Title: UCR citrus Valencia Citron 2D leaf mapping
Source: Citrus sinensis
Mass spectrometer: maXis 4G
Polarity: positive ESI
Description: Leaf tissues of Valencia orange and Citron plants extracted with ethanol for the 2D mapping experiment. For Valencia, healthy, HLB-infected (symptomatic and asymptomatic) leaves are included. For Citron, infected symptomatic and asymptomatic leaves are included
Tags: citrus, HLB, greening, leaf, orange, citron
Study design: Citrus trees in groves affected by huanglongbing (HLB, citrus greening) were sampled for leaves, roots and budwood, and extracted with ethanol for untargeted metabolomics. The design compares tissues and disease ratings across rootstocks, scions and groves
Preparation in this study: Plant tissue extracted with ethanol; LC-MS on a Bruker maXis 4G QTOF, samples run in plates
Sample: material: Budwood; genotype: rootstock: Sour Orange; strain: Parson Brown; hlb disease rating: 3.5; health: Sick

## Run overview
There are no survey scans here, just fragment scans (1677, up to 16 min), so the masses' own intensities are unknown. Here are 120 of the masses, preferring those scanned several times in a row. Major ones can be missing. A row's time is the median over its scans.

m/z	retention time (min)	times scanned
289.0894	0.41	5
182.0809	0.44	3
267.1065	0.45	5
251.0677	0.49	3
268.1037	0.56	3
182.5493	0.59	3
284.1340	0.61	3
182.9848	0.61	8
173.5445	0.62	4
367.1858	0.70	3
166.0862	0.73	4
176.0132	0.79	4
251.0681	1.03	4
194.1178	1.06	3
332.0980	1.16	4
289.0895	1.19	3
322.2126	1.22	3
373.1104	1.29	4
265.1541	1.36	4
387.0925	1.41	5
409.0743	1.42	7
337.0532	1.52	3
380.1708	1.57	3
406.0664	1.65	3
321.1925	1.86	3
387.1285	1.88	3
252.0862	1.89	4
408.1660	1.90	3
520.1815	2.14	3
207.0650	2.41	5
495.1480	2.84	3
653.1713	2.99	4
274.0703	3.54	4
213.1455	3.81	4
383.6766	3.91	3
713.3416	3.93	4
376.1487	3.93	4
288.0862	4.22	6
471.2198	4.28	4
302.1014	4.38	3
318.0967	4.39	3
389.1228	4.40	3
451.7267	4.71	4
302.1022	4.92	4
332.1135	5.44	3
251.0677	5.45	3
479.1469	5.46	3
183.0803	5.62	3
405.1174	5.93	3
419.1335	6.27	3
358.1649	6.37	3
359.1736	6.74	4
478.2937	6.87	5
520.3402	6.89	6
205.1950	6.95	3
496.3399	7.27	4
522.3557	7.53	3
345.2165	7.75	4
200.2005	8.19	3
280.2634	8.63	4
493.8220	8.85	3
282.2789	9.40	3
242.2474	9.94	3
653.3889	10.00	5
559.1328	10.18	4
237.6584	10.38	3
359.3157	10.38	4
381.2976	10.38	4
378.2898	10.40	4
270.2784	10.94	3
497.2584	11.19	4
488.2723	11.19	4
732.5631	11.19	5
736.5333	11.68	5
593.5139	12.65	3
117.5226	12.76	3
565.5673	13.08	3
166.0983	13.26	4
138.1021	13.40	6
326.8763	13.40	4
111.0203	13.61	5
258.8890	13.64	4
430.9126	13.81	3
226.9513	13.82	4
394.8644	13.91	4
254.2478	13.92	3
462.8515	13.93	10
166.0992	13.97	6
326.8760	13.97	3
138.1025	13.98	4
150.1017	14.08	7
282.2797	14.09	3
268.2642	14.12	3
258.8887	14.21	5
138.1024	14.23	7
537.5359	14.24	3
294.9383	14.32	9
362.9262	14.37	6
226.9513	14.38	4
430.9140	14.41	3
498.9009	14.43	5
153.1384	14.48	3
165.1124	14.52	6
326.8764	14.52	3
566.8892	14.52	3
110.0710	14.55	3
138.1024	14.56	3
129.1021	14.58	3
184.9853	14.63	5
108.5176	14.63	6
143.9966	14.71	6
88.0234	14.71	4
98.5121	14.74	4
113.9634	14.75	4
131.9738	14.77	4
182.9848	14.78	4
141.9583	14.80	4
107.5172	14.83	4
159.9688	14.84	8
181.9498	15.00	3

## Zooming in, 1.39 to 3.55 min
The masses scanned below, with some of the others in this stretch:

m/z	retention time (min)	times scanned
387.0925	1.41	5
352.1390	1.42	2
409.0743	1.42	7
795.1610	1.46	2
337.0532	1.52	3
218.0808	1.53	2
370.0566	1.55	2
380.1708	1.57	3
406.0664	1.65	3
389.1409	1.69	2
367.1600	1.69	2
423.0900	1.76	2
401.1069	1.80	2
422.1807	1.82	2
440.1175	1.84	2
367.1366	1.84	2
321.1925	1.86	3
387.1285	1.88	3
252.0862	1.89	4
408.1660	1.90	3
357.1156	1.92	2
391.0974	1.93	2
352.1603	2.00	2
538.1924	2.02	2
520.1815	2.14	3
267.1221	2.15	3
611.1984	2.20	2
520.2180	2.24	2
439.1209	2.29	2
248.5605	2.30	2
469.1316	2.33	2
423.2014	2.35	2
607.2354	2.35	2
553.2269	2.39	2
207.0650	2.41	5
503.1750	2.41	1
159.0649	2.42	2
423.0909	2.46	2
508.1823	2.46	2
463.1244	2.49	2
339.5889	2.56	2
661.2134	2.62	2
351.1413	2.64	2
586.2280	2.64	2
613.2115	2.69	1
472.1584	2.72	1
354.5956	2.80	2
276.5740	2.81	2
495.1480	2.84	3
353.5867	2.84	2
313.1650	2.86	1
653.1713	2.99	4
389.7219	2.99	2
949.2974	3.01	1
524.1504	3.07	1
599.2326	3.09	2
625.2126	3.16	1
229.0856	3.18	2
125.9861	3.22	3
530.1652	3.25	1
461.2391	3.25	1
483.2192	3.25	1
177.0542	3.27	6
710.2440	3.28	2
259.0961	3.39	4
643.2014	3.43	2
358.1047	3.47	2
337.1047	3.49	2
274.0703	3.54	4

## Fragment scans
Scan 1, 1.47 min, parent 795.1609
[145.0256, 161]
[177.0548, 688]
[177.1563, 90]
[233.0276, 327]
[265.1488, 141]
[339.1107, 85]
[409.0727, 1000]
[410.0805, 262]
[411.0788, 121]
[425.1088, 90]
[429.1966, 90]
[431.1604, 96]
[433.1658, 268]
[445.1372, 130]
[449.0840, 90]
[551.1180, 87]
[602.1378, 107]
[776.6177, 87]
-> Ion formula C32H36NaO22+; adduct and structure open. A better scan would help confirm this.
Assigned peaks:
- 145.0256 C7H6NaO2+
- 177.0548 C10H9O3+
- 445.1372 C19H25O12+

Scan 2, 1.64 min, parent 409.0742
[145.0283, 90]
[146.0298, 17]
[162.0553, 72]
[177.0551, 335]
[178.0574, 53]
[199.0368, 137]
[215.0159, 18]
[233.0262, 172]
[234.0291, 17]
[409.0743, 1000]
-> Likely O-Feruloylgalactaric acid, COc1cc(C=CC(=O)OC(C(=O)O)C(O)C(O)C(O)C(=O)O)ccc1O (C16H18O11, [M+Na]+). Likely class: Organooxygen compounds.
Assigned peaks:
- 145.0283 C9H5O2+
- 177.0551 C10H9O3+ feruloyl acylium
- 199.0368 C10H8NaO3+
- 215.0159 C6H8NaO7+ loss of C10H10O4
- 233.0262 C6H10NaO8+ loss of C10H8O3
- 409.0743 C16H18NaO11+ (precursor)
Ranked candidates for C16H18O11 [M+Na]+:
- O-Feruloylgalactaric acid, COc1cc(C=CC(=O)OC(C(=O)O)C(O)C(O)C(O)C(=O)O)ccc1O 85%
- something else 15%

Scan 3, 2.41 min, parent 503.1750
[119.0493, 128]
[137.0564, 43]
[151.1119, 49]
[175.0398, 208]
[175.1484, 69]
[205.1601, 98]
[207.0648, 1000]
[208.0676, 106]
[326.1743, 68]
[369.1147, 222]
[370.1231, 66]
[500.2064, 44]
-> C22H31O13+; most likely C22H30O13 as [M+H]+. No structure assigned.
Assigned peaks:
- 119.0493 C8H7O+
- 151.1119 C10H15O+
- 175.0398 C10H7O3+
- 175.1484 C13H19+
- 205.1601 C14H21O+
- 207.0648 C11H11O4+
- 369.1147 C17H21O9+ loss of C5H10O4

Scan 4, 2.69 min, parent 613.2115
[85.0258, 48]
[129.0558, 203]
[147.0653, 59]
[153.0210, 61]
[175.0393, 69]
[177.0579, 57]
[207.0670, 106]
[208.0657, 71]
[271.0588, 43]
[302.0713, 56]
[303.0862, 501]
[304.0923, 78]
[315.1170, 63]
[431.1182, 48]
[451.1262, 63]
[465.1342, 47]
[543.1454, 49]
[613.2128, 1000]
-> C28H37O15+; most likely C28H36O15 as [M+H]+. No structure assigned. Likely class: Flavonoids. A better scan would help confirm this.
Assigned peaks:
- 129.0558 C6H9O3+
- 147.0653 C6H11O4+
- 175.0393 C10H7O3+
- 271.0588 C15H11O5+
- 303.0862 C16H15O6+
- 315.1170 C25H15+
- 431.1182 C18H23O12+ loss of C10H14O3
- 451.1262 C21H23O11+ loss of C7H14O4
- 543.1454 C27H27O12+
- 613.2128 C28H37O15+ (precursor)

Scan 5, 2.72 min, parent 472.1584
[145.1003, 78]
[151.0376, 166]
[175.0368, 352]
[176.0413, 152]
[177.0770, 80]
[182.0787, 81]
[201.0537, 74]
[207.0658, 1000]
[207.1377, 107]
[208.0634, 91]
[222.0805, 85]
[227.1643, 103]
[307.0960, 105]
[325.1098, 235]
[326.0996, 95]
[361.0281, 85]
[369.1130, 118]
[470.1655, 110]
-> Not annotated.

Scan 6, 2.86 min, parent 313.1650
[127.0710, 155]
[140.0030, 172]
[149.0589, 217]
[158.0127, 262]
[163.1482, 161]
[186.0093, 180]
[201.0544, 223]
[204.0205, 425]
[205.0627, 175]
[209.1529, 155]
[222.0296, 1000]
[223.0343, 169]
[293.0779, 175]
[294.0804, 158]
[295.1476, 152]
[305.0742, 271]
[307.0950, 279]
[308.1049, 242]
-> By mass alone: 163.1482 C12H19+.

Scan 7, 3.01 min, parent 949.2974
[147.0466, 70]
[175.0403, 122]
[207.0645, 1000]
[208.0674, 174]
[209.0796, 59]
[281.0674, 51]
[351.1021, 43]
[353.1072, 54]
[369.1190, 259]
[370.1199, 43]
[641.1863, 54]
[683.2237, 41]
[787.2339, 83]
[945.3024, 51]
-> C44H53O23+; most likely C44H52O23 as [M+H]+. No structure assigned.
Assigned peaks:
- 175.0403 C10H7O3+
- 207.0645 C11H11O4+
- 209.0796 C11H13O4+
- 281.0674 C13H13O7+
- 351.1021 C24H15O3+
- 353.1072 C13H21O11+
- 369.1190 C17H21O9+
- 787.2339 C34H43O21+ loss of C10H10O2

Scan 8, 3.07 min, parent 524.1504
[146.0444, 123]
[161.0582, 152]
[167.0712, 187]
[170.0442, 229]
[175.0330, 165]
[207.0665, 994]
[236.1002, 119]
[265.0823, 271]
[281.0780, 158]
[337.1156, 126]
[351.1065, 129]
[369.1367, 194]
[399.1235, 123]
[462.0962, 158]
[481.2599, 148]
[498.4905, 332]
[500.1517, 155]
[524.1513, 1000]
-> Ion formula probably C24H27O13+. What was isolated is the M+1 isotope of that ion.

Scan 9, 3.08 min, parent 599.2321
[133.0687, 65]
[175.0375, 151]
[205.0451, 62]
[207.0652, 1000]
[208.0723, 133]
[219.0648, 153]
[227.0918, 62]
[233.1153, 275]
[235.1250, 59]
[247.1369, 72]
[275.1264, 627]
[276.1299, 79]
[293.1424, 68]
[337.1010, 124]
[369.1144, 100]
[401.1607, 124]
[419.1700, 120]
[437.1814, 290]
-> Ion formula C28H39O14+; adduct and structure open.
Assigned peaks:
- 175.0375 C10H7O3+
- 207.0652 C11H11O4+
- 219.0648 C12H11O4+
- 227.0918 C11H15O5+
- 233.1153 C14H17O3+
- 275.1264 C16H19O4+
- 369.1144 C17H21O9+
- 401.1607 C22H25O7+ loss of C6H14O7
- 419.1700 C22H27O8+ loss of C6H12O6
- 437.1814 C22H29O9+ loss of C6H10O5

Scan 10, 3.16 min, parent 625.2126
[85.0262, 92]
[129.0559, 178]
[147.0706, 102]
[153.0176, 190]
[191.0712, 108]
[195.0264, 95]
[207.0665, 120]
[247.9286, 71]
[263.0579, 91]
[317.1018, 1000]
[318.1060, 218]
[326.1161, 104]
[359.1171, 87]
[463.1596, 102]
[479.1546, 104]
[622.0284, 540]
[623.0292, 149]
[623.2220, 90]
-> Ion formula C29H37O15+; adduct and structure open. Likely class: Flavonoids.
Assigned peaks:
- 129.0559 C6H9O3+
- 153.0176 C7H5O4+
- 191.0712 C11H11O3+
- 207.0665 C11H11O4+
- 317.1018 C17H17O6+
- 359.1171 C12H23O12+
- 463.1596 C23H27O10+ loss of C6H10O5
- 479.1546 C23H27O11+ loss of C6H10O4
Ranked candidates for C29H36O15 [M+H]+:
- Methyl hesperidin, COc1ccc(C2CC(=O)c3c(O)cc(OC4OC(COC5OC(C)C(O)C(O)C5O)C(O)C(O)C4O)cc3O2)cc1OC 17%
- Hesperidin methylchalcone, COc1ccc(C=CC(=O)c2c(O)cc(OC3OC(COC4OC(C)C(O)C(O)C4O)C(O)C(O)C3O)cc2OC)cc1O 5%
- something else 78%

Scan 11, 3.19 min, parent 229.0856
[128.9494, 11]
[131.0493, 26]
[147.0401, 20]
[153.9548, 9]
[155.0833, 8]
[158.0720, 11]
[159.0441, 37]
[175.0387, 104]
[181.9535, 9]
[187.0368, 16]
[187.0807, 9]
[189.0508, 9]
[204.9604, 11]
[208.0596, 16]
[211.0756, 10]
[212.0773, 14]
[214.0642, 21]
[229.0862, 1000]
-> C14H13O3+; most likely C14H12O3 as [M+H]+. No structure assigned. A better scan would help confirm this.
Assigned peaks:
- 131.0493 C9H7O+ loss of C5H6O2
- 159.0441 C10H7O2+ loss of C4H6O
- 175.0387 C10H7O3+ loss of C4H6
- 211.0756 C14H11O2+ loss of H2O
- 229.0862 C14H13O3+ (precursor)
Ranked candidates for C14H12O3 [M+H]+:
- Seselin, CC1(C)C=Cc2c(ccc3ccc(=O)oc23)O1 17%
- Xanthyletin, CC1(C)C=Cc2cc3ccc(=O)oc3cc2O1 10%
- something else 73%

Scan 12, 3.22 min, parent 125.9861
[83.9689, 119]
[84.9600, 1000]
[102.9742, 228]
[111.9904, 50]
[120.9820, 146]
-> Likely inorganic or metal-containing ion.

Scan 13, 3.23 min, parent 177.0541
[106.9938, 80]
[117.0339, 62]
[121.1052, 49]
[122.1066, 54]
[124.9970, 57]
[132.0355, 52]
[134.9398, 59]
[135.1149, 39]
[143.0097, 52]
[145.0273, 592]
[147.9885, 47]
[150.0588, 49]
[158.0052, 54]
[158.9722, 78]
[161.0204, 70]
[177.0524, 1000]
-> Losses from the precursor: CH4O to 145.0273, C2H4O2 to 117.0339. Ranked ion formulas (unconfirmed): C10H9O3+, score 0.18.

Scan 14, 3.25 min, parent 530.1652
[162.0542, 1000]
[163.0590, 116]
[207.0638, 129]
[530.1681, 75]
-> Ion formula C26H28NO11+; adduct and structure open.
Assigned peaks:
- 162.0542 C9H8NO2+
- 207.0638 C11H11O4+
- 530.1681 C26H28NO11+ (precursor)

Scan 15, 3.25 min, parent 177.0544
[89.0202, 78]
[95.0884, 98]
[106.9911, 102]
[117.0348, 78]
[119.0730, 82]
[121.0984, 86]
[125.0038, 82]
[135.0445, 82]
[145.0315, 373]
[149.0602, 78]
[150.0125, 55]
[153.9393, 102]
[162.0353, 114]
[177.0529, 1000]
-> C10H9O3+; most likely C10H8O3 as [M+H]+. No structure assigned.

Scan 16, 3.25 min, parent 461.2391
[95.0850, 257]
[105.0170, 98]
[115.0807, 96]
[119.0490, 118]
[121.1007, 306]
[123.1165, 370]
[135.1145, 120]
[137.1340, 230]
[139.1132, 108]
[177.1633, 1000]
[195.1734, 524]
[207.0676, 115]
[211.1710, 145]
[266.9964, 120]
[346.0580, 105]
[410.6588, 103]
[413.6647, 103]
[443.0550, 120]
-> Ion formula C22H37O10+; adduct and structure open.
Assigned peaks:
- 95.0850 C7H11+
- 105.0170 C3H5O4+
- 119.0490 C8H7O+
- 121.1007 C9H13+
- 123.1165 C9H15+
- 177.1633 C13H21+
- 195.1734 C13H23O+

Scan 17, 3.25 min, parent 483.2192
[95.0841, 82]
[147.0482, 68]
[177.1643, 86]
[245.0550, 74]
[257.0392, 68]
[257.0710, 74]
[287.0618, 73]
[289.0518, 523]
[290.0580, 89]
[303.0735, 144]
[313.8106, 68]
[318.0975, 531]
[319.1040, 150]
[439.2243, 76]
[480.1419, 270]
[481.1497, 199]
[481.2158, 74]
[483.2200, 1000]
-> Ion formula C22H36NaO10+; adduct and structure open. This ion alone may not settle the call.

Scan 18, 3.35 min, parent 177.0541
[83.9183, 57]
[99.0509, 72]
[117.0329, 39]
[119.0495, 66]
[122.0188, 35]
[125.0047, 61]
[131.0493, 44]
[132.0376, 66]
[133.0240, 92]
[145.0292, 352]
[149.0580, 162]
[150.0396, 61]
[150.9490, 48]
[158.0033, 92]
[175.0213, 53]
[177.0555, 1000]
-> C10H9O3+; most likely C10H8O3 as [M+H]+. No structure assigned.

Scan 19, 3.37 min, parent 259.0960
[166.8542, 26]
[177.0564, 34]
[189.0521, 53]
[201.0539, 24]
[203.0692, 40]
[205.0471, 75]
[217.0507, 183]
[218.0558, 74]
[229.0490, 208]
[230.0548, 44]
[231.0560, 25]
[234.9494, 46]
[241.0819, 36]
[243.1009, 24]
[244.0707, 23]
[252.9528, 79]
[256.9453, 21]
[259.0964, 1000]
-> C15H15O4+; most likely C15H14O4 as [M+H]+. No structure assigned.
Assigned peaks:
- 201.0539 C12H9O3+ loss of C3H6O
- 203.0692 C12H11O3+ loss of C3H4O
- 217.0507 C12H9O4+ loss of C3H6
- 229.0490 C13H9O4+ loss of C2H6
- 259.0964 C15H15O4+ (precursor)
Ranked candidates for C15H14O4 [M+H]+:
- Ptaeroxylin, CC1=CCc2c(cc3oc(C)cc(=O)c3c2O)OC1 14%
- something else 86%

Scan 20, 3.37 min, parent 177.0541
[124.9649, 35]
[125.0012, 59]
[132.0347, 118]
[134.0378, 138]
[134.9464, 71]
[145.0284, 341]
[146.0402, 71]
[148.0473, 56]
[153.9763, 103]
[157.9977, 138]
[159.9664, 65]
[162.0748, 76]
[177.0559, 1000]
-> Ion formula probably C10H9O3+.

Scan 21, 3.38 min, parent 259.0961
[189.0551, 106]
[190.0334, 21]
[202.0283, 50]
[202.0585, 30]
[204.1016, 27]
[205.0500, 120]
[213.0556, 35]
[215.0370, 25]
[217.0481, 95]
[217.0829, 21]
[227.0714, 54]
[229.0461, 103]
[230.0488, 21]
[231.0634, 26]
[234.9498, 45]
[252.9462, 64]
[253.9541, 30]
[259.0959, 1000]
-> Ion formula C15H15O4+; adduct and structure open.

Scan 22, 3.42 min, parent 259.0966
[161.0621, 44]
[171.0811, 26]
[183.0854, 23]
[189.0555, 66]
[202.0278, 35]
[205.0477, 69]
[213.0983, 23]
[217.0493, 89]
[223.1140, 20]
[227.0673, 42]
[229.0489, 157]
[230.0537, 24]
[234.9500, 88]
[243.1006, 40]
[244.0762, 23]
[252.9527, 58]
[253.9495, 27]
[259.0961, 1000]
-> Ion formula C15H15O4+; adduct and structure open.

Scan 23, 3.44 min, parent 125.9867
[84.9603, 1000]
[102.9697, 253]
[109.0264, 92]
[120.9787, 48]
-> Reads as calcium adduct ion (CaC3H4NO2+).

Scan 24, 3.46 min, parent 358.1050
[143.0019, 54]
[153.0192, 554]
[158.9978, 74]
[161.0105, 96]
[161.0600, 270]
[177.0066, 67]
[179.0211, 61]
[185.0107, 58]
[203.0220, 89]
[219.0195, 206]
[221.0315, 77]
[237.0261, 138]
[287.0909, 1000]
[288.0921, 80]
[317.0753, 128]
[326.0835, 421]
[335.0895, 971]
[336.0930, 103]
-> Likely metal adduct ion.

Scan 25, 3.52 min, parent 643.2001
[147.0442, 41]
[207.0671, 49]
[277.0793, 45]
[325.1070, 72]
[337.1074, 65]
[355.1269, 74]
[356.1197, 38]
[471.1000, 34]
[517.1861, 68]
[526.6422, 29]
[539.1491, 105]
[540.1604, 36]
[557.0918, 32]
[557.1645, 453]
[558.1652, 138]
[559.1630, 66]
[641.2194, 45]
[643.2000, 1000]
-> Likely COc1cc(C2Oc3c(OC)cc(C=CC(=O)OCC4OC(OC(C)(C)C(=O)O)C(O)C(O)C4O)cc3C2CO)ccc1O or a close isomer (C30H36O14, [M+Na]+). Likely class: 2-arylbenzofuran flavonoids.
Assigned peaks:
- 147.0442 C9H7O2+
- 355.1269 C22H20NaO3+
- 539.1491 C26H28NaO11+ loss of C4H8O3
- 557.0918 C24H22NaO14+ loss of C6H14
- 643.2000 C30H36NaO14+ (precursor)

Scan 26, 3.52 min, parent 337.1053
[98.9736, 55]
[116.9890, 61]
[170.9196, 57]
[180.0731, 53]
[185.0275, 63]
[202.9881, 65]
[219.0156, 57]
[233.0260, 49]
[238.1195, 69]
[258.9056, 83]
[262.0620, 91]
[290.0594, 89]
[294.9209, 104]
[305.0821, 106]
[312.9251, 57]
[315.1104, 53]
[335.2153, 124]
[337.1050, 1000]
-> Unassigned.

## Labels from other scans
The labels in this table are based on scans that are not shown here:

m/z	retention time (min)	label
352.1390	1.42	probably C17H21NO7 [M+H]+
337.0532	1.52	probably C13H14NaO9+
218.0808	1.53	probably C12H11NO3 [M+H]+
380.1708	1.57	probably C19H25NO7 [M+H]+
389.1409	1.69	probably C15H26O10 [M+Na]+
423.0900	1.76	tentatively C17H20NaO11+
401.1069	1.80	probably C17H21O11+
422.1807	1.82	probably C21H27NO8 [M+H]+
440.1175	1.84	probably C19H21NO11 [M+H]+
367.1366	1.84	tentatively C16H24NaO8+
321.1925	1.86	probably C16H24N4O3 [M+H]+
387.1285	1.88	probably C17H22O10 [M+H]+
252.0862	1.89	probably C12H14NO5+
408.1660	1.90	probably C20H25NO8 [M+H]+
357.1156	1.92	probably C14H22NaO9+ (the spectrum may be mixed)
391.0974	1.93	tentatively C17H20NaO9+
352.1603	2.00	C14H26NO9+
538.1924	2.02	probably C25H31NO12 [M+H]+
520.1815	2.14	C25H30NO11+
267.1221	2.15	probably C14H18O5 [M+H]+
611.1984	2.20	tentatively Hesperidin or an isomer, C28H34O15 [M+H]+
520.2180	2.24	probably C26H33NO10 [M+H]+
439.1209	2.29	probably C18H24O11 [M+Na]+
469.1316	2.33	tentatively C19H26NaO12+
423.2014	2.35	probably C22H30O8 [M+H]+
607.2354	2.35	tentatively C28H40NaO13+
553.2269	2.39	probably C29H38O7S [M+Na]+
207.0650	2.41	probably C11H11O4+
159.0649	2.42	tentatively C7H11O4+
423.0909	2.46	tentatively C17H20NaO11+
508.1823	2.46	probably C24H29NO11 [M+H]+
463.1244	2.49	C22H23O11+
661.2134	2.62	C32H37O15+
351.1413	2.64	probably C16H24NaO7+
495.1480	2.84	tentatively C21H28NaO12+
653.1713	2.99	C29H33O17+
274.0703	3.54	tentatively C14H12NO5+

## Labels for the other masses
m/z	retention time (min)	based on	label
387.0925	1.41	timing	probably [M+H]+ of the molecule that gives 409.0743 (likely O-Feruloylgalactaric acid)
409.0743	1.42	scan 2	likely O-Feruloylgalactaric acid, C16H18O11 [M+Na]+
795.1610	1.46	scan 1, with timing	probably [2M+Na]+ of the molecule that gives 409.0743 (likely O-Feruloylgalactaric acid)
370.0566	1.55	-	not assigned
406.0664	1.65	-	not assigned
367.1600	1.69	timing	probably [M+H]+ of the molecule that gives 389.1409 (C15H26O10)
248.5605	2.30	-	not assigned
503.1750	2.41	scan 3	probably C22H30O13 [M+H]+
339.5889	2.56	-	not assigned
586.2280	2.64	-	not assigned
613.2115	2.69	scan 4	probably C28H36O15 [M+H]+
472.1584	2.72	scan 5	not assigned
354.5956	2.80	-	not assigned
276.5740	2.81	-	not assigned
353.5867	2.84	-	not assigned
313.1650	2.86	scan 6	not assigned
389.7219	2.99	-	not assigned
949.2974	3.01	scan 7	probably C44H52O23 [M+H]+
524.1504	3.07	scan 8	perhaps an isotope peak of C24H27O13+
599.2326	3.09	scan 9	C28H39O14+
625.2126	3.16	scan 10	C29H37O15+
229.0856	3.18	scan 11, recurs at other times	probably C14H12O3 [M+H]+ (perhaps background, or a peak's tail)
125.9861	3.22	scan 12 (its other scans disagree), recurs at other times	probably an inorganic or metal-containing ion (perhaps background, or a peak's tail)
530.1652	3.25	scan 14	C26H28NO11+
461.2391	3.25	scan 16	C22H37O10+
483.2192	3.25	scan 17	probably C22H36NaO10+
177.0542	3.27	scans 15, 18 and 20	probably C10H8O3 [M+H]+
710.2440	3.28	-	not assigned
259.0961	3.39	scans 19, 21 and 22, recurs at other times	probably C15H14O4 [M+H]+ (perhaps background, or a peak's tail)
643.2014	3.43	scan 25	likely COc1cc(C2Oc3c(OC)cc(C=CC(=O)OCC4OC(OC(C)(C)C(=O)O)C(O)C(O)C4O)cc3C2CO)ccc1O or an isomer, C30H36O14 [M+Na]+
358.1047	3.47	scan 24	probably a metal adduct ion
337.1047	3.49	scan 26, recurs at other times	not assigned (perhaps background, or a peak's tail)

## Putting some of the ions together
- At 1.42 min, 3 masses probably come from one molecule, likely O-Feruloylgalactaric acid (C16H18O11): 409.0743 [M+Na]+, 387.0925 [M+H]+ and 795.1610 [2M+Na]+.
- At 1.69 min, 2 masses probably come from one molecule, C15H26O10: 389.1409 [M+Na]+ and 367.1600 [M+H]+.